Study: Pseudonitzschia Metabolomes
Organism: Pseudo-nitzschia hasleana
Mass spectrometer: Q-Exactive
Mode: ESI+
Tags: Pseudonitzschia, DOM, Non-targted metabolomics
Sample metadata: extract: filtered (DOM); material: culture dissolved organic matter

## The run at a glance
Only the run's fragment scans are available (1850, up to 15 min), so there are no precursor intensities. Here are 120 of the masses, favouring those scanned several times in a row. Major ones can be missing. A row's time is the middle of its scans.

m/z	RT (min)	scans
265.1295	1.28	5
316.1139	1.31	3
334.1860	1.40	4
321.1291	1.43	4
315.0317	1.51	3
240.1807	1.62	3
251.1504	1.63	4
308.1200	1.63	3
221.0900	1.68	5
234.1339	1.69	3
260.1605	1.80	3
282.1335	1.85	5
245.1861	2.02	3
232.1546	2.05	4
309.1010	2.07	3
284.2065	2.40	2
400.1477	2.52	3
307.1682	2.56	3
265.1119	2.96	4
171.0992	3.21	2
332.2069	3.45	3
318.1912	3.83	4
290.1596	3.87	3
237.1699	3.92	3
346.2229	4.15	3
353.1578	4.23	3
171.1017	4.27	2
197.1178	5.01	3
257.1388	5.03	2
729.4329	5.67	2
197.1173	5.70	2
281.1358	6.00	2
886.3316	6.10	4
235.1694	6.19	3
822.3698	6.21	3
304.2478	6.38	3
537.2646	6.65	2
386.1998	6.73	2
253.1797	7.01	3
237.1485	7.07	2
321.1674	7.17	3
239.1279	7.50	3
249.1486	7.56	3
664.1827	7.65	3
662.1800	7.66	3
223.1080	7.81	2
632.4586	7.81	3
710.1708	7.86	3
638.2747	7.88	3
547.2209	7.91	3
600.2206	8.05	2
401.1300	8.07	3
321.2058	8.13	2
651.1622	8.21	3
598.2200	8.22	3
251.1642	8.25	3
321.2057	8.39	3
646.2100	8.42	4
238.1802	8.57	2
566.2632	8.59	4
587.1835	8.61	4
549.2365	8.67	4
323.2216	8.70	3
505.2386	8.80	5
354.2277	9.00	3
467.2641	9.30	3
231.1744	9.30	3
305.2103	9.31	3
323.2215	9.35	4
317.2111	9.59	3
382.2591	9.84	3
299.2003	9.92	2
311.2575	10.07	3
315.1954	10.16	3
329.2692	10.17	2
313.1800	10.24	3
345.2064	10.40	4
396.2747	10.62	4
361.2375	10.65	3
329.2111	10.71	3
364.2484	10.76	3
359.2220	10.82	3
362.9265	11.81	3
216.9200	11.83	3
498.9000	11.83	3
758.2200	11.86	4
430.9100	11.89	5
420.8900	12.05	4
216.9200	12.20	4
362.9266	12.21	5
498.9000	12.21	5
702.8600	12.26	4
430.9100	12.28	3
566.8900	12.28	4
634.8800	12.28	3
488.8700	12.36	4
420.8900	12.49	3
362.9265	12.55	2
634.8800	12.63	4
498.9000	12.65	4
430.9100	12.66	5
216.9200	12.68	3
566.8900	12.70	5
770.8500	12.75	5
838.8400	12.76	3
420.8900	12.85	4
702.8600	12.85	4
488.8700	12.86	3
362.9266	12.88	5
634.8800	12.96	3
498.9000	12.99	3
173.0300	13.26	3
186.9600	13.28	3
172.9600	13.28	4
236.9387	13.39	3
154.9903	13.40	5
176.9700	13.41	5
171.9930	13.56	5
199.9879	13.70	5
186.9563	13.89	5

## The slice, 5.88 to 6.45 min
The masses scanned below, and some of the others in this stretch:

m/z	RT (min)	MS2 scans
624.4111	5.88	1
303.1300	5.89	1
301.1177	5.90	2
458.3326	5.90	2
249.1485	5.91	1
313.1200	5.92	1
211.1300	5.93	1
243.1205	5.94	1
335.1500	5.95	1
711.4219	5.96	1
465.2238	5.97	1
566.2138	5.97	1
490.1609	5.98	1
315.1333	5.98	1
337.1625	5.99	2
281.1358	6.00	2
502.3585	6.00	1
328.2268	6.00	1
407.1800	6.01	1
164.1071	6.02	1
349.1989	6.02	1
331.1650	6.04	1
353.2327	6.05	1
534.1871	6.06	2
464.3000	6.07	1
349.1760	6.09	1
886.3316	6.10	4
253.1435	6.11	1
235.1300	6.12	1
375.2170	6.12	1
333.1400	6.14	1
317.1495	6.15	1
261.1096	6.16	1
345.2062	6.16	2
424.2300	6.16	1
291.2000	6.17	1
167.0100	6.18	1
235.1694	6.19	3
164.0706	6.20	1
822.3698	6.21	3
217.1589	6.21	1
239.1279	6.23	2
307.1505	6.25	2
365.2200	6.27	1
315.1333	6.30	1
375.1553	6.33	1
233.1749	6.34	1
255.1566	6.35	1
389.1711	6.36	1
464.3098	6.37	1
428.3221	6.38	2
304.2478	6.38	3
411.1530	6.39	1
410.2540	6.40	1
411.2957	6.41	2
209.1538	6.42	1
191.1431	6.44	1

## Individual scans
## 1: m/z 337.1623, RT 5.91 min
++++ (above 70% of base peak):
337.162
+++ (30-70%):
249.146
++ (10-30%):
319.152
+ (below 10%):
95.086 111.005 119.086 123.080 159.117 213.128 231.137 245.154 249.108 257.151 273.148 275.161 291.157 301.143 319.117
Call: C16H26NaO6+; most likely C16H26O6 as [M+Na]+. No structure assigned. This scan alone may not settle the call. (p = 0.76).
Assigned peaks:
  337.162 = C16H26NaO6+ (precursor)
  319.152 = C16H24NaO5+ (loss of H2O)
  291.157 = C15H24NaO4+ (loss of CH2O2)
  275.161 = C15H24NaO3+ (loss of CH2O3)
  257.151 = C15H22NaO2+ (loss of CH4O4)
  249.146 = C13H22NaO3+ (loss of C3H4O3)
  245.154 = C16H21O2+
  213.128 = C15H17O+
  159.117 = C12H15+
  123.080 = C8H11O+
  119.086 = C9H11+
  111.005 = C3H4NaO3+
  95.086 = C7H11+

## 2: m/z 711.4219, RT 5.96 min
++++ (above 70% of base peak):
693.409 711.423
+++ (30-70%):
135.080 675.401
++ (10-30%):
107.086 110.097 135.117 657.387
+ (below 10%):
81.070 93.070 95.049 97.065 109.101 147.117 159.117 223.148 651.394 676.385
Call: Tentative composition C40H59N2O9+. Another ion of the same compound would help confirm this. (p = 0.67).
Assigned peaks:
  711.423 = C40H59N2O9+ (precursor)
  693.409 = C40H57N2O8+ (loss of H2O)
  676.385 = C40H54NO8+ (loss of H2O + NH3)
  675.401 = C40H55N2O7+ (loss of 2 H2O)
  657.387 = C37H55NO9+•
  223.148 = C17H19+
  159.117 = C12H15+
  147.117 = C11H15+
  135.117 = C10H15+
  135.080 = C9H11O+
  110.097 = C7H12N+
  109.101 = C8H13+
  107.086 = C8H11+
  97.065 = C6H9O+
  95.049 = C6H7O+
  93.070 = C7H9+
  81.070 = C6H9+

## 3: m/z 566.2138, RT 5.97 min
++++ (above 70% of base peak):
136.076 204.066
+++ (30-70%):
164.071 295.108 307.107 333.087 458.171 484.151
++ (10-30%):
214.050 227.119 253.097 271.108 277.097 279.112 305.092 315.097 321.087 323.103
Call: By mass alone: 136.076 C8H10NO+. Possible markers: 136.076 (tyrosine immonium). Tentative formulas, best first: C29H32N3O9+ 0.18.

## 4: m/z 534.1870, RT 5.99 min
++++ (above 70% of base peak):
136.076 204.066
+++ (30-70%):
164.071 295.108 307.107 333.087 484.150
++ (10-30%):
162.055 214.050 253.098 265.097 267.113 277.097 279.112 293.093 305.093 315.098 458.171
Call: By mass alone: 136.076 C8H10NO+. Possible markers: 136.076 (tyrosine immonium). Tentative formulas, best first: C28H28N3O8+ 0.46.

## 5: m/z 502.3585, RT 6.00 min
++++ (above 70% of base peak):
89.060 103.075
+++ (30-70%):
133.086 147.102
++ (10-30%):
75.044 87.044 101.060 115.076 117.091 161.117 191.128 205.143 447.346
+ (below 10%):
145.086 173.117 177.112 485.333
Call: [M+NH4]+ of C23H48O10; best candidate, uncertain: CCCCOCCOCCOCCOCCOCCOCCOCCOCCOCCOC. (p = 0.51). Class: Organooxygen compounds.
Assigned peaks:
  485.333 = C23H49O10+ (loss of NH3)
  205.143 = C10H21O4+
  191.128 = C9H19O4+
  177.112 = C8H17O4+
  173.117 = C9H17O3+
  161.117 = C8H17O3+
  147.102 = C7H15O3+
  145.086 = C7H13O3+
  133.086 = C6H13O3+
  117.091 = C6H13O2+
  115.076 = C6H11O2+
  103.075 = C5H11O2+
  101.060 = C5H9O2+
  89.060 = C4H9O2+
  87.044 = C4H7O2+
  75.044 = C3H7O2+
Structure candidates for C23H48O10 [M+NH4]+, most likely first:
  CCCCOCCOCCOCCOCCOCCOCCOCCOCCOCCOC: 0.51
  something else: 0.49

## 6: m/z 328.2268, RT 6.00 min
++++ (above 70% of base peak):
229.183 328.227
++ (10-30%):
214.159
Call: Tentative composition C21H30NO2+. (p = 0.80).
Assigned peaks:
  328.227 = C21H30NO2+ (precursor)
  229.183 = C16H23N+•
  214.159 = C15H20N+ (loss of C6H10O2)

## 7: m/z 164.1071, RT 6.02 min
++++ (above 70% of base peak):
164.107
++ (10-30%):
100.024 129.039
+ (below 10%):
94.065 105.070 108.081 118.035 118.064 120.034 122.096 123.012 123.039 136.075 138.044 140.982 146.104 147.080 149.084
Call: C10H14NO+; most likely C10H13NO as [M+H]+. No structure assigned.

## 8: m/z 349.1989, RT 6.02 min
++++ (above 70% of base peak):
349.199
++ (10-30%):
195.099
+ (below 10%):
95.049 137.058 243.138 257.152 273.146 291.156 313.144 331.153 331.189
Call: Neutral losses: H2O to 331.189. Tentative formulas, best first: C18H30NaO5+ 0.71. The first would be C18H30O5 as [M+Na]+. Assuming C18H30NaO5+: peaks explained: 331.189 C18H28NaO4+, 291.156 C15H24NaO4+, 273.146 C15H22NaO3+, 257.152 C15H22NaO2+, 243.138 C16H19O2+, 195.099 C9H16NaO3+, 137.058 C6H10NaO2+, 95.049 C6H7O+.

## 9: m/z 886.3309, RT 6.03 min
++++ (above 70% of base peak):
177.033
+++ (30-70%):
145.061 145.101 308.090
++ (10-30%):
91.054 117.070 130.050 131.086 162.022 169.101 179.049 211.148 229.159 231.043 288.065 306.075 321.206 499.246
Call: By mass alone: 169.101 C13H13+, 145.101 C11H13+, 145.061 C5H9N2O3+, 131.086 C10H11+, 130.050 C5H8NO3+, 117.070 C9H9+, 91.054 C7H7+.

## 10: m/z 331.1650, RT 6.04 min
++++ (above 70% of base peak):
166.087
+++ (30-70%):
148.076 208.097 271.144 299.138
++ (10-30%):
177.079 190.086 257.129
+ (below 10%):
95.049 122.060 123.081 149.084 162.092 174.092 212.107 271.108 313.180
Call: Tentative composition C18H23N2O4+. (p = 0.81).
Assigned peaks:
  299.138 = C17H19N2O3+ (loss of CH4O)
  271.144 = C16H19N2O2+ (loss of C2H4O2)
  271.108 = C15H15N2O3+ (loss of C3H8O)
  257.129 = C15H17N2O2+ (loss of C3H6O2)
  212.107 = C14H14NO+ (loss of C4H9NO3)
  208.097 = C11H14NO3+ (loss of C7H9NO)
  190.086 = C11H12NO2+ (loss of C7H11NO2)
  177.079 = C10H11NO2+•
  174.092 = C11H12NO+ (loss of C7H11NO3)
  166.087 = C9H12NO2+ (loss of C9H11NO2)
  162.092 = C10H12NO+ (loss of C8H11NO3)
  148.076 = C9H10NO+ (loss of C9H13NO3)
  123.081 = C8H11O+
  122.060 = C7H8NO+
  95.049 = C6H7O+

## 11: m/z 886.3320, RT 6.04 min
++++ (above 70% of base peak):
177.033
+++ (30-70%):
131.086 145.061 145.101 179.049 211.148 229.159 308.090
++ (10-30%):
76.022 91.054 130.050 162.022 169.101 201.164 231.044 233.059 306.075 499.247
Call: By mass alone: 169.101 C13H13+, 145.101 C11H13+, 145.061 C5H9N2O3+, 131.086 C10H11+, 130.050 C5H8NO3+, 91.054 C7H7+.

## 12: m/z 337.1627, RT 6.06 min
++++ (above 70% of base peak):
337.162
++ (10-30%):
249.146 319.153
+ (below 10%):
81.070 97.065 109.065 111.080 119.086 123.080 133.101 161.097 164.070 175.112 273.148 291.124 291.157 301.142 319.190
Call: C16H26NaO6+; most likely C16H26O6 as [M+Na]+. No structure assigned. This scan alone may not settle the call. (p = 0.75).
Assigned peaks:
  337.162 = C16H26NaO6+ (precursor)
  319.153 = C16H24NaO5+ (loss of H2O)
  291.157 = C15H24NaO4+ (loss of CH2O2)
  249.146 = C13H22NaO3+ (loss of C3H4O3)
  175.112 = C12H15O+
  161.097 = C11H13O+
  133.101 = C10H13+
  123.080 = C8H11O+
  119.086 = C9H11+
  111.080 = C7H11O+
  109.065 = C7H9O+
  97.065 = C6H9O+
  81.070 = C6H9+

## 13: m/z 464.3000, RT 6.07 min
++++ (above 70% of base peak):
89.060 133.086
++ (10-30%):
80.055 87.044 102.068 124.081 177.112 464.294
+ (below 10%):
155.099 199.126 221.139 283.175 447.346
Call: By mass alone: 133.086 C6H13O3+, 89.060 C4H9O2+, 87.044 C4H7O2+. Possible markers: 133.086 (polyethylene glycol unit), 89.060 (polyethylene glycol unit). Tentative formulas, best first: C26H42NO6+ 0.22.

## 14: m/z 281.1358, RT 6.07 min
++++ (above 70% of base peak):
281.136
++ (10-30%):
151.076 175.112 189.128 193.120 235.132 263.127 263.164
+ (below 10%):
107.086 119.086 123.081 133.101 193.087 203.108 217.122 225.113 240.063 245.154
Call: Tentative composition C13H22NaO5+. (p = 0.65).
Assigned peaks:
  281.136 = C13H22NaO5+ (precursor)
  225.113 = C12H17O4+
  203.108 = C13H15O2+
  193.120 = C10H18NaO2+ (loss of C3H4O3)
  193.087 = C11H13O3+
  189.128 = C13H17O+
  175.112 = C12H15O+
  151.076 = C9H11O2+
  133.101 = C10H13+
  123.081 = C8H11O+ (loss of C5H11NaO4)
  119.086 = C9H11+
  107.086 = C8H11+ (loss of C5H11NaO5)

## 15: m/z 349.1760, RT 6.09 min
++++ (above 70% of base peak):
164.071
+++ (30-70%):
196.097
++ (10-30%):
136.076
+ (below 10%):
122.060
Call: Tentative composition C18H25N2O5+. (p = 0.79).
Assigned peaks:
  196.097 = C10H14NO3+ (loss of C8H11NO2)
  164.071 = C9H10NO2+ (loss of C9H15NO3)
  136.076 = C8H10NO+
  122.060 = C7H8NO+

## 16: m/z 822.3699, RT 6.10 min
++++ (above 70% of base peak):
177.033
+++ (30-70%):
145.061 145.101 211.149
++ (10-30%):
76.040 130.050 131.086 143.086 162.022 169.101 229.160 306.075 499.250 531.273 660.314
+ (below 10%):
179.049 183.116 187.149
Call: By mass alone: 169.101 C13H13+, 145.101 C11H13+, 145.061 C5H9N2O3+, 143.086 C11H11+, 131.086 C10H11+, 130.050 C5H8NO3+, 76.040 C2H6NO2+.

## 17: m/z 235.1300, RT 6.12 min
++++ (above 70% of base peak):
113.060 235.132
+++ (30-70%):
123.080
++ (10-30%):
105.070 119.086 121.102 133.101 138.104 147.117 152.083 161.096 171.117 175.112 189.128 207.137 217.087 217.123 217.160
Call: Tentative composition C12H20NaO3+. This spectrum alone may not be enough to confirm it. (p = 0.74).
Assigned peaks:
  235.132 = C12H20NaO3+ (precursor)
  175.112 = C12H15O+
  161.096 = C11H13O+
  152.083 = C9H12O2+•
  147.117 = C11H15+
  133.101 = C10H13+
  123.080 = C8H11O+ (loss of C4H9NaO2)
  121.102 = C9H13+ (loss of C3H7NaO3)
  119.086 = C9H11+
  113.060 = C6H9O2+ (loss of C6H11NaO)
  105.070 = C8H9+

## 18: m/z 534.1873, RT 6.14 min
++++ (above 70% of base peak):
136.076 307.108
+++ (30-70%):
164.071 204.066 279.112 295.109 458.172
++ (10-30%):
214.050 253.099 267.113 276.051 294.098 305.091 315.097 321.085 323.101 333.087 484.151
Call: By mass alone: 136.076 C8H10NO+. Possible markers: 136.076 (tyrosine immonium). Tentative formulas, best first: C28H28N3O8+ 0.22.

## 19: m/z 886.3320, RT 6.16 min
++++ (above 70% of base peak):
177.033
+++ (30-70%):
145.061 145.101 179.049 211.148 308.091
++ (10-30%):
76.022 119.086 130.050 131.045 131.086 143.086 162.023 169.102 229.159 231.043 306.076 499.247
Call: By mass alone: 169.102 C13H13+, 145.101 C11H13+, 145.061 C5H9N2O3+, 143.086 C11H11+, 131.086 C10H11+, 130.050 C5H8NO3+, 119.086 C9H11+.

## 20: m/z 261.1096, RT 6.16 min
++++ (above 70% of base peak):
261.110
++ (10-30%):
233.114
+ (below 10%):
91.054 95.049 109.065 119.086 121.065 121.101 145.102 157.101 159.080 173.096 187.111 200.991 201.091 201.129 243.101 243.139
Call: Tentative composition C13H18NaO4+. This scan alone may not settle the call. (p = 0.89).
Assigned peaks:
  261.110 = C13H18NaO4+ (precursor)
  233.114 = C12H18NaO3+ (loss of CO)
  201.091 = C13H13O2+
  187.111 = C13H15O+
  173.096 = C12H13O+
  159.080 = C11H11O+
  157.101 = C12H13+
  145.102 = C11H13+ (loss of C2H5NaO4)
  121.101 = C9H13+ (loss of C4H5NaO4)
  121.065 = C8H9O+ (loss of C5H9NaO3)
  119.086 = C9H11+ (loss of C4H7NaO4)
  109.065 = C7H9O+ (loss of C6H9NaO3)
  95.049 = C6H7O+ (loss of C7H11NaO3)
  91.054 = C7H7+ (loss of C6H11NaO4)

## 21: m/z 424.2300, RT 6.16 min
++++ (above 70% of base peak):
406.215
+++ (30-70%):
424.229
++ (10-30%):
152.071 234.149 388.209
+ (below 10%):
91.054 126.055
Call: Neutral losses: 2 H2O to 388.209. By mass alone: 152.071 C8H10NO2+, 126.055 C6H8NO2+, 91.054 C7H7+.

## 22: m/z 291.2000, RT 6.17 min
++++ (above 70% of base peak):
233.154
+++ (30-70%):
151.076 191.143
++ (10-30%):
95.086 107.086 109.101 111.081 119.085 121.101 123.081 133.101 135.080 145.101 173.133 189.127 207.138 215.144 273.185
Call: No confident match or formula.

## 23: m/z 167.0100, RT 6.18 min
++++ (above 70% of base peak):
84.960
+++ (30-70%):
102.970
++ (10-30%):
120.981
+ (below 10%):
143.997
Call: Probably not a sample metabolite as such: calcium adduct ion, CaC3H8N2O2Na+. (p = 0.86)

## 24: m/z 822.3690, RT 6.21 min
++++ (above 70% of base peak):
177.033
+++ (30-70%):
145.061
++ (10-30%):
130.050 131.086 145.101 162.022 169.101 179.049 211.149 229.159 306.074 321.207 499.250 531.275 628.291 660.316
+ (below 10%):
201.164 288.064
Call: Neutral losses: C6H10O5 to 660.316. By mass alone: 169.101 C13H13+, 145.101 C11H13+, 145.061 C5H9N2O3+, 131.086 C10H11+, 130.050 C5H8NO3+.

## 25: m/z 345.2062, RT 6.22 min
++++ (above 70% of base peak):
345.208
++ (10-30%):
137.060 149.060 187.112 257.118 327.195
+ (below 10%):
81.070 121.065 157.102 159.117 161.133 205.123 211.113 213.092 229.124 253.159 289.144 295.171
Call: C21H29O4+; most likely C21H28O4 as [M+H]+. No structure assigned. (p = 0.73).
Assigned peaks:
  345.208 = C21H29O4+ (precursor)
  327.195 = C21H27O3+ (loss of H2O)
  295.171 = C20H23O2+
  289.144 = C17H21O4+ (loss of C4H8)
  257.118 = C16H17O3+ (loss of C5H12O)
  253.159 = C18H21O+ (loss of C3H8O3)
  205.123 = C13H17O2+ (loss of C8H12O2)
  187.112 = C13H15O+ (loss of C8H14O3)
  161.133 = C12H17+ (loss of C9H12O4)
  159.117 = C12H15+ (loss of C9H14O4)
  157.102 = C12H13+ (loss of C9H16O4)
  149.060 = C9H9O2+ (loss of C12H20O2)
  137.060 = C8H9O2+
  121.065 = C8H9O+
  81.070 = C6H9+

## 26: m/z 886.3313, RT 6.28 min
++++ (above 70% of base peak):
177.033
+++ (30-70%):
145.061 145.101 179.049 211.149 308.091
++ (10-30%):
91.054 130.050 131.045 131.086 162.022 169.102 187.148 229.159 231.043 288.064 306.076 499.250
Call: By mass alone: 169.102 C13H13+, 145.101 C11H13+, 145.061 C5H9N2O3+, 131.086 C10H11+, 130.050 C5H8NO3+, 91.054 C7H7+.

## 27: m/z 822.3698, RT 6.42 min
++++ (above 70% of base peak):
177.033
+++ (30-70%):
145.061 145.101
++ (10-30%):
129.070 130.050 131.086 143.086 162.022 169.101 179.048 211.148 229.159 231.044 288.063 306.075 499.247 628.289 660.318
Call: Neutral losses: C6H10O5 to 660.318. By mass alone: 169.101 C13H13+, 145.101 C11H13+, 145.061 C5H9N2O3+, 143.086 C11H11+, 131.086 C10H11+, 130.050 C5H8NO3+, 129.070 C10H9+.

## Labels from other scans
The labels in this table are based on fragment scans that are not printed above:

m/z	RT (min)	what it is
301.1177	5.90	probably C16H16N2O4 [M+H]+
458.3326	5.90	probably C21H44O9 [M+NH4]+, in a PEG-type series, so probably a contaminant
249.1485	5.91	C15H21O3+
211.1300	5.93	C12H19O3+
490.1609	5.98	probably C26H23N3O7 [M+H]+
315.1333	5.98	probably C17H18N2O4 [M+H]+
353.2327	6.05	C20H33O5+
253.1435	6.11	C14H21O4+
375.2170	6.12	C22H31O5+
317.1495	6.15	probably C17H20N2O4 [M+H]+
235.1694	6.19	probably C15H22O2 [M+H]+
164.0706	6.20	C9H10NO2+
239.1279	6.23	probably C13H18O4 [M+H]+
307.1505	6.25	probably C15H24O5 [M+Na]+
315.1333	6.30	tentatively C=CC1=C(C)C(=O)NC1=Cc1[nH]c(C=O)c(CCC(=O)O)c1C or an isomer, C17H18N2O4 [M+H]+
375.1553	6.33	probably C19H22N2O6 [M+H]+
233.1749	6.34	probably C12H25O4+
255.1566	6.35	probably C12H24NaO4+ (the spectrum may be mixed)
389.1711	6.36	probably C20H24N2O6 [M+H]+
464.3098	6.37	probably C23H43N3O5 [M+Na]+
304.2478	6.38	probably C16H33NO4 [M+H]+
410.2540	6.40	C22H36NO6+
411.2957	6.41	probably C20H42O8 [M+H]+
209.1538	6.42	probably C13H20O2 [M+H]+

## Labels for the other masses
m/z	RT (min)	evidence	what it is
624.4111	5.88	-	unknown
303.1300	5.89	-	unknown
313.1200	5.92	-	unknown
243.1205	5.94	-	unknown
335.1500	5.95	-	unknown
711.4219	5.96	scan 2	tentatively C40H59N2O9+
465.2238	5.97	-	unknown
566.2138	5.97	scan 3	unknown
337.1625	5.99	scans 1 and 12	probably C16H26O6 [M+Na]+
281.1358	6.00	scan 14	tentatively C13H22NaO5+
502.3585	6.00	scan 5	tentatively CCCCOCCOCCOCCOCCOCCOCCOCCOCCOCCOC, C23H48O10 [M+NH4]+, usually a lab contaminant
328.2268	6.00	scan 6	tentatively C21H30NO2+
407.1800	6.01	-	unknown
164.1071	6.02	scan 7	probably C10H13NO [M+H]+
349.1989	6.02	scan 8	unknown
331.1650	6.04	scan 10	tentatively C18H23N2O4+
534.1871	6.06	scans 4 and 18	unknown
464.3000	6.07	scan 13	unknown
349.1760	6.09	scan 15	tentatively C18H25N2O5+
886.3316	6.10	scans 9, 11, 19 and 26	unknown
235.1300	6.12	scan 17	tentatively C12H20NaO3+
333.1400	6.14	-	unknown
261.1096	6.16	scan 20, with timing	probably [M+Na]+ of the molecule that gives 239.1279 (C13H18O4)
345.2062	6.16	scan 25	probably C21H28O4 [M+H]+
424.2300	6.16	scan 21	unknown
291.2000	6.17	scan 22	unknown
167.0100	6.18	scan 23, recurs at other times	probably a calcium adduct ion (perhaps background, or a peak's tail)
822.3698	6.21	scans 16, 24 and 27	unknown
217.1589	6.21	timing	probably [M+H-H2O]+ of the molecule that gives 235.1694 (C15H22O2)
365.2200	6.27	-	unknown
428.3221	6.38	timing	probably [M+NH4]+ of the molecule that gives 411.2957 (C20H42O8)
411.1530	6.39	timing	probably [M+Na]+ of the molecule that gives 389.1711 (C20H24N2O6)
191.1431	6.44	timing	probably [M+H-H2O]+ of the molecule that gives 209.1538 (C13H20O2)

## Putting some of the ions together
- At 6.19 min, 2 masses probably come from one molecule, C15H22O2: 235.1694 [M+H]+ and 217.1589 [M+H-H2O]+.
- At 6.23 min, 2 masses probably come from one molecule, C13H18O4: 239.1279 [M+H]+ and 261.1096 [M+Na]+.
- At 6.36 min, 2 masses probably come from one molecule, C20H24N2O6: 389.1711 [M+H]+ and 411.1530 [M+Na]+.
- At 6.41 min, 2 masses probably come from one molecule, C20H42O8: 411.2957 [M+H]+ and 428.3221 [M+NH4]+.
- At 6.42 min, 2 masses probably come from one molecule, C13H20O2: 209.1538 [M+H]+ and 191.1431 [M+H-H2O]+.